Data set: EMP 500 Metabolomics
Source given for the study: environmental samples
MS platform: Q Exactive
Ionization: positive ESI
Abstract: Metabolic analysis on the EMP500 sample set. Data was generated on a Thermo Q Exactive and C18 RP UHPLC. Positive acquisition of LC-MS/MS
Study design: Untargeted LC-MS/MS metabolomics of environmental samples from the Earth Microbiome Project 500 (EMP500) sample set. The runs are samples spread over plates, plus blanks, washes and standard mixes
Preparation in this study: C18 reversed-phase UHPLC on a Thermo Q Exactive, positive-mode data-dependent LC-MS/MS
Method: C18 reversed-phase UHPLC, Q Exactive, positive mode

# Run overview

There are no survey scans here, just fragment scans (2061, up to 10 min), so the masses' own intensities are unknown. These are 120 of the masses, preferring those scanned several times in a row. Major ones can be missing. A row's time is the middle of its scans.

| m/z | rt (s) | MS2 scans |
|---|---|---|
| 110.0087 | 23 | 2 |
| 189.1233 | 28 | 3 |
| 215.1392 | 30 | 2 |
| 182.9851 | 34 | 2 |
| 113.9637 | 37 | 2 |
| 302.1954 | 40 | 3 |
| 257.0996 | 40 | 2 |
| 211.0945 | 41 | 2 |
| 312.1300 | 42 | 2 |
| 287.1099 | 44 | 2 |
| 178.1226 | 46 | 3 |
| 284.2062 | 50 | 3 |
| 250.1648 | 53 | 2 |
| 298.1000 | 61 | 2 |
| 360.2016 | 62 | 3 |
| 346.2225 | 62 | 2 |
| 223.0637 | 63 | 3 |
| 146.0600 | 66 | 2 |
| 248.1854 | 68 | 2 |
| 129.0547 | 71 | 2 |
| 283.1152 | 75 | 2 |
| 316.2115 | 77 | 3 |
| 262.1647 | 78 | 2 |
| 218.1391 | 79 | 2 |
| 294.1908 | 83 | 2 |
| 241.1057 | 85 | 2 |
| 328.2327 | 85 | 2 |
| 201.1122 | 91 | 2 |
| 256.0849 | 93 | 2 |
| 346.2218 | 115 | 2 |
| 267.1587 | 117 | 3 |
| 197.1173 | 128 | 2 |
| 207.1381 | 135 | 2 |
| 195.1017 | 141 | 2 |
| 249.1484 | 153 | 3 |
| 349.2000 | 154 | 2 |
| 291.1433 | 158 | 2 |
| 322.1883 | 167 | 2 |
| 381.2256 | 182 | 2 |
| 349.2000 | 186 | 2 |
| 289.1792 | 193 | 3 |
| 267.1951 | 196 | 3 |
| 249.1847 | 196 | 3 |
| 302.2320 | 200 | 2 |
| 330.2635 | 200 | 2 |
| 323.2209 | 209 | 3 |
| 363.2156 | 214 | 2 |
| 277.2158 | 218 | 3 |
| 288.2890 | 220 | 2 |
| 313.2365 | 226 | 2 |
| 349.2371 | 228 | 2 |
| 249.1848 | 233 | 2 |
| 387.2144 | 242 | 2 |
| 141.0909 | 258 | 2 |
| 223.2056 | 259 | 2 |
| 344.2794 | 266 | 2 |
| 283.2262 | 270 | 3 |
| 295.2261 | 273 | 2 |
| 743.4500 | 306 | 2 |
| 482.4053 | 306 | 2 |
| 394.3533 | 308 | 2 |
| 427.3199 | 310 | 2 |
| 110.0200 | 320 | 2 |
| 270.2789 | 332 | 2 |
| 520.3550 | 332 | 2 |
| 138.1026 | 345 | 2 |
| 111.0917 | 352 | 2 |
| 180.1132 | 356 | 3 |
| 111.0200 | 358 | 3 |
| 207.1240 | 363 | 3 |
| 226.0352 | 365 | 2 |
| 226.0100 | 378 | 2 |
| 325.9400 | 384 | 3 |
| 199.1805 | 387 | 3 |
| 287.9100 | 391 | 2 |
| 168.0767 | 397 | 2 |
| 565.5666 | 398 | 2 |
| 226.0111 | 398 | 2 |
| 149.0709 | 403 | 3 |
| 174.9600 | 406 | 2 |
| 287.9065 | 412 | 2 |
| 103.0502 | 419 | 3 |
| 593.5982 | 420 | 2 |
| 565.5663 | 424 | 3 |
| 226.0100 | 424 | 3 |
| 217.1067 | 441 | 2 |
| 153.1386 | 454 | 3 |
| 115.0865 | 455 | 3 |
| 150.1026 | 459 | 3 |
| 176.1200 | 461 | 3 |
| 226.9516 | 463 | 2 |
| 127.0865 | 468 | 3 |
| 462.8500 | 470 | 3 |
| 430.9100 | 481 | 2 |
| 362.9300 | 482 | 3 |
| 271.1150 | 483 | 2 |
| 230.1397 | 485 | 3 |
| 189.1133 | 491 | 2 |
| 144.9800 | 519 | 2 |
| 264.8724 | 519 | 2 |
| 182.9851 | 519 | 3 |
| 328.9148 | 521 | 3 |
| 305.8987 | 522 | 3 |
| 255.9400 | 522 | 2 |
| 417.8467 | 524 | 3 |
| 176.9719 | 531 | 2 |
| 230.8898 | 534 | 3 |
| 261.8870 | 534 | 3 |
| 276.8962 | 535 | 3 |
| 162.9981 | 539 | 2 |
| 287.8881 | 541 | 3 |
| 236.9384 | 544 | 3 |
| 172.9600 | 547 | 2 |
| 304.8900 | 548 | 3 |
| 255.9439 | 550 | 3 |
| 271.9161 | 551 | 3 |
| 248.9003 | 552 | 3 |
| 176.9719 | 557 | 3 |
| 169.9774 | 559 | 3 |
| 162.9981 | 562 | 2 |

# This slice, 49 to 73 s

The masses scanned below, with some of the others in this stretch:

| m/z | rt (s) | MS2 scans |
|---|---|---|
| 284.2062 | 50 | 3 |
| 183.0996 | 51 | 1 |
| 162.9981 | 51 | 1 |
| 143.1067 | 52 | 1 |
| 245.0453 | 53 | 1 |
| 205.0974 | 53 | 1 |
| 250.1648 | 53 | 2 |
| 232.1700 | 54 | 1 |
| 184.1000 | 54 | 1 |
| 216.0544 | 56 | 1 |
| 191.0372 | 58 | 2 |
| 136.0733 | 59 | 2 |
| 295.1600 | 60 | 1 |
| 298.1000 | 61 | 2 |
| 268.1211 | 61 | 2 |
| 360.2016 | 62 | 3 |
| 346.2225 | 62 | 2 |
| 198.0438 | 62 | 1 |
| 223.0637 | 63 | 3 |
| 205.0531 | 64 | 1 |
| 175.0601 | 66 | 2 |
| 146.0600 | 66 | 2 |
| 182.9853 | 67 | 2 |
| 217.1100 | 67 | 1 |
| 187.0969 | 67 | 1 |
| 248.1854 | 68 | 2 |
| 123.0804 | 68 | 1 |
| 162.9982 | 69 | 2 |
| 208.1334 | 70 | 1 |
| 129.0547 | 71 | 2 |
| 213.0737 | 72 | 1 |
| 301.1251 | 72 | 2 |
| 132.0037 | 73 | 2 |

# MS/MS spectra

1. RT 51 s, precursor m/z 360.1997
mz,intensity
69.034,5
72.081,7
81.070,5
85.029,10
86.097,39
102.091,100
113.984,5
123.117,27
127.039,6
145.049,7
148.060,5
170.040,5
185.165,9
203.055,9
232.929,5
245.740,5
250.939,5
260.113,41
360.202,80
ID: Likely formula C17H29NO7 ([M+H]+, ion C17H30NO7+). A better scan would help confirm this.
Candidates for C17H29NO7 [M+H]+, with the chance of each: 10% CC1(C)CC(OC(=O)CC(CC(=O)O)C(=O)O)CC(C)(C)N1CCO (in silico) | 90% other
Peak assignments: 69.034: C4H5O+ | 72.081: C4H10N+ | 81.070: C6H9+ | 85.029: C4H5O2+ | 86.097: C5H12N+ | 102.091: C5H12NO+ | 123.117: C9H15+ | 127.039: C6H7O3+ | 145.049: C6H9O4+ | 148.060: C5H10NO4+ | 203.055: C8H11O6+ | 260.113: C11H18NO6+ | 360.202: C17H30NO7+ precursor

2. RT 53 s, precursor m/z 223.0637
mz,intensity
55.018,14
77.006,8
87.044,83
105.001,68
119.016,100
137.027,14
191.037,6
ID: [M+H]+ of C8H14O5S; best candidate, uncertain: methyl 3-(3-methoxy-3-oxopropyl)sulfinylpropanoate, COC(=O)CCS(=O)CCC(=O)OC. Likely class: Carboxylic acids and derivatives.
Candidates for C8H14O5S [M+H]+, with the chance of each: 53% methyl 3-(3-methoxy-3-oxopropyl)sulfinylpropanoate, COC(=O)CCS(=O)CCC(=O)OC | 47% other
Peak assignments: 55.018: C3H3O+ | 77.006: C2H5OS+ | 87.044: C4H7O2+ | 105.001: C3H5O2S+ | 119.016: C4H7O2S+ | 137.027: C4H9O3S+ (C4H6O2 lost) | 191.037: C7H11O4S+ (CH4O lost)

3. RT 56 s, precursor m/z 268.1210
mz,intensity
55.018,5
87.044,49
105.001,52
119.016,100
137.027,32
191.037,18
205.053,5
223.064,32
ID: Likely formula C10H18O5S ([M+NH4]+, ion C10H22NO5S+).
Peak assignments: 55.018: C3H3O+ | 87.044: C4H7O2+ | 105.001: C3H5O2S+ | 119.016: C4H7O2S+ | 137.027: C4H9O3S+ | 191.037: C7H11O4S+ | 205.053: C8H13O4S+ | 223.064: C8H15O5S+ (C2H7N lost)

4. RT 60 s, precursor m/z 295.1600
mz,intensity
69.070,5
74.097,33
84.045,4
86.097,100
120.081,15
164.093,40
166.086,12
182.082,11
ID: Small ions: 120.081 C8H10N+, 86.097 C5H12N+, 74.097 C4H12N+, 69.070 C5H9+. Possible markers: 120.081 (phenylalanine immonium), 86.097 (leucine or isoleucine immonium).

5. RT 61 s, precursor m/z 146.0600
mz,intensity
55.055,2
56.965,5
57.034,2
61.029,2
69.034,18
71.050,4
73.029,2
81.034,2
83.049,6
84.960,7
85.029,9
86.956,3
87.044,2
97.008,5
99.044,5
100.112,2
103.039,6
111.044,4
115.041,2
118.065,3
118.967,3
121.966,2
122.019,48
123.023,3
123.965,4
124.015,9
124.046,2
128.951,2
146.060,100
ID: The ion is C9H8NO+. A better scan would help confirm this.

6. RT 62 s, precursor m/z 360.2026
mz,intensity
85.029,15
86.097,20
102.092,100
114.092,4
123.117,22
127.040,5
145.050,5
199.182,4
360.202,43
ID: Likely formula C17H29NO7 ([M+H]+, ion C17H30NO7+). A better scan would help confirm this.
Candidates for C17H29NO7 [M+H]+, with the chance of each: 11% CC1(C)CC(OC(=O)CC(CC(=O)O)C(=O)O)CC(C)(C)N1CCO (in silico) | 89% other
Peak assignments: 85.029: C4H5O2+ | 86.097: C5H12N+ | 102.092: C5H12NO+ | 114.092: C6H12NO+ | 123.117: C9H15+ | 127.040: C6H7O3+ | 145.050: C6H9O4+ | 360.202: C17H30NO7+ precursor

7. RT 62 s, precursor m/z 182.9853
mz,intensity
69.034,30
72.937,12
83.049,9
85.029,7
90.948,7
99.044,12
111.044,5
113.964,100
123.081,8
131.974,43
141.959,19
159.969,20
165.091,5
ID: Reads as inorganic or metal-containing ion.

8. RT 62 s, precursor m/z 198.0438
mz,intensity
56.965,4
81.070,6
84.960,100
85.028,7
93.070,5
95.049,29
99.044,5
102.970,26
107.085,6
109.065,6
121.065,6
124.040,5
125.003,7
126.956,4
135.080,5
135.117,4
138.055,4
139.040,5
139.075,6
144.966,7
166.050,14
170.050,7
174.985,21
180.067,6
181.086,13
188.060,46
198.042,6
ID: Likely calcium adduct ion: CaC7H12NO3+.

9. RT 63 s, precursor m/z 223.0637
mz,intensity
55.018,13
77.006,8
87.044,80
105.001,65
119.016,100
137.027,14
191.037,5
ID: [M+H]+ of C8H14O5S; best candidate, uncertain: methyl 3-(3-methoxy-3-oxopropyl)sulfinylpropanoate, COC(=O)CCS(=O)CCC(=O)OC. Likely class: Carboxylic acids and derivatives.
Candidates for C8H14O5S [M+H]+, with the chance of each: 53% methyl 3-(3-methoxy-3-oxopropyl)sulfinylpropanoate, COC(=O)CCS(=O)CCC(=O)OC | 47% other
Peak assignments: 55.018: C3H3O+ | 77.006: C2H5OS+ | 87.044: C4H7O2+ | 105.001: C3H5O2S+ | 119.016: C4H7O2S+ | 137.027: C4H9O3S+ (C4H6O2 lost) | 191.037: C7H11O4S+ (CH4O lost)

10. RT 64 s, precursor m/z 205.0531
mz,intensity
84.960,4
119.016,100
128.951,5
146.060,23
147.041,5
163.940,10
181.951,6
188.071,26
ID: The ion is C8H13O4S+. This ion alone may not settle the call.
Peak assignments: 119.016: C4H7O2S+ (C4H6O2 lost)

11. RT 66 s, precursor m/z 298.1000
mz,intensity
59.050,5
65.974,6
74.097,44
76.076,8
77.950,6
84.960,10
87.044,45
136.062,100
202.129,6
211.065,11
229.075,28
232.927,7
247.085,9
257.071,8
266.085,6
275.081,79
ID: Small ions: 87.044 C4H7O2+, 76.076 C3H10NO+, 74.097 C4H12N+.

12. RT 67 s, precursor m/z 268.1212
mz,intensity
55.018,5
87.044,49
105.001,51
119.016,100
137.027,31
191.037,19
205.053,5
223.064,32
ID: Likely formula C10H18O5S ([M+NH4]+, ion C10H22NO5S+).
Peak assignments: 55.018: C3H3O+ | 87.044: C4H7O2+ | 105.001: C3H5O2S+ | 119.016: C4H7O2S+ | 137.027: C4H9O3S+ | 191.037: C7H11O4S+ | 205.053: C8H13O4S+ | 223.064: C8H15O5S+ (C2H7N lost)

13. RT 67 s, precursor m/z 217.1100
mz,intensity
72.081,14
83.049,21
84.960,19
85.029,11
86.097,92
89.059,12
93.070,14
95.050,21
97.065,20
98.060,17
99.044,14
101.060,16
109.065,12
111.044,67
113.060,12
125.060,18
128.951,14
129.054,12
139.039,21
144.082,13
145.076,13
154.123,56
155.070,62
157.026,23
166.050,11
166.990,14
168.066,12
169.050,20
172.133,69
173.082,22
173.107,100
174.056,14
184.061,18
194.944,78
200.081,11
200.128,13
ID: Small ions: 173.107 C11H13N2+, 154.123 C9H16NO+, 145.076 C9H9N2+, 144.082 C10H10N+, 109.065 C7H9O+, 95.050 C6H7O+, 93.070 C7H9+, 86.097 C5H12N+, 83.049 C5H7O+, 72.081 C4H10N+. Possible markers: 86.097 (leucine or isoleucine immonium).

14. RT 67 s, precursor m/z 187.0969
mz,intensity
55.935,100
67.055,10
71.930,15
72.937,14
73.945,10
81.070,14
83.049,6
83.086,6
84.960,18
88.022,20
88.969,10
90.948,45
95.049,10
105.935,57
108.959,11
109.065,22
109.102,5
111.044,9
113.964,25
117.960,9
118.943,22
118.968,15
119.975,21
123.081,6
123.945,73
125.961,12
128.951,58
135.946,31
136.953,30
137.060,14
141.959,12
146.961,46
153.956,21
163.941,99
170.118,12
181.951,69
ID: Reads as inorganic or metal-containing ion.

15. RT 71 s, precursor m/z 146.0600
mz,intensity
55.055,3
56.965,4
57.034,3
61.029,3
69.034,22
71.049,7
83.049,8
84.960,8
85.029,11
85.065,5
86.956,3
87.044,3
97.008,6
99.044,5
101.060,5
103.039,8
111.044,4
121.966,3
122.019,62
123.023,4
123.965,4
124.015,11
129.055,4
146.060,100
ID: Best ion formula, uncertain: C9H8NO+. A better scan would help confirm this.

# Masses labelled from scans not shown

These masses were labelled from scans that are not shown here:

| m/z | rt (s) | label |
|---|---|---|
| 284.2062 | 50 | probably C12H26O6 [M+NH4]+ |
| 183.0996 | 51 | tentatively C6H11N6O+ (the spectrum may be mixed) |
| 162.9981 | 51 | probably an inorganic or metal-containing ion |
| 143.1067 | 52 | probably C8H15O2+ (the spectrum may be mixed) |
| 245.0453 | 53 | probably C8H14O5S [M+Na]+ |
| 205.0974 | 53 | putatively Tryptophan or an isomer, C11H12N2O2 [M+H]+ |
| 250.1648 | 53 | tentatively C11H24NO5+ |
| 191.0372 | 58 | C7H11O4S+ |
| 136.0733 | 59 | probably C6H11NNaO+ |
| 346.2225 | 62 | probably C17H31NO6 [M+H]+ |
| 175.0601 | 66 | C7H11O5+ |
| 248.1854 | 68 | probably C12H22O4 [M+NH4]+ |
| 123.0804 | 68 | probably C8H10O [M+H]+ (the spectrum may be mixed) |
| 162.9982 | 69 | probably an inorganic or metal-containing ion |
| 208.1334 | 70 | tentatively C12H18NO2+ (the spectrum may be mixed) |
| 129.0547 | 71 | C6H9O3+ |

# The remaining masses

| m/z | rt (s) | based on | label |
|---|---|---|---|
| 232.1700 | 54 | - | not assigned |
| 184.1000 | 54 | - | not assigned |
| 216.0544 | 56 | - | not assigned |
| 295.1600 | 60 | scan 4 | not assigned |
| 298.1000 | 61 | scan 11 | not assigned |
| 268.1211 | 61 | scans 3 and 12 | probably C10H18O5S [M+NH4]+ |
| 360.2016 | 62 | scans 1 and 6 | probably C17H29NO7 [M+H]+ |
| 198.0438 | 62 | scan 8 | probably a calcium adduct ion |
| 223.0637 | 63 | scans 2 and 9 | tentatively methyl 3-(3-methoxy-3-oxopropyl)sulfinylpropanoate, C8H14O5S [M+H]+ |
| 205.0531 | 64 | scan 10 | probably C8H13O4S+ |
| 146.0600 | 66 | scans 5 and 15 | probably C9H8NO+ |
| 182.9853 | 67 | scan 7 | probably an inorganic or metal-containing ion |
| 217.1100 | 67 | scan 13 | not assigned |
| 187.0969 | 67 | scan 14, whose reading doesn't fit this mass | not assigned |
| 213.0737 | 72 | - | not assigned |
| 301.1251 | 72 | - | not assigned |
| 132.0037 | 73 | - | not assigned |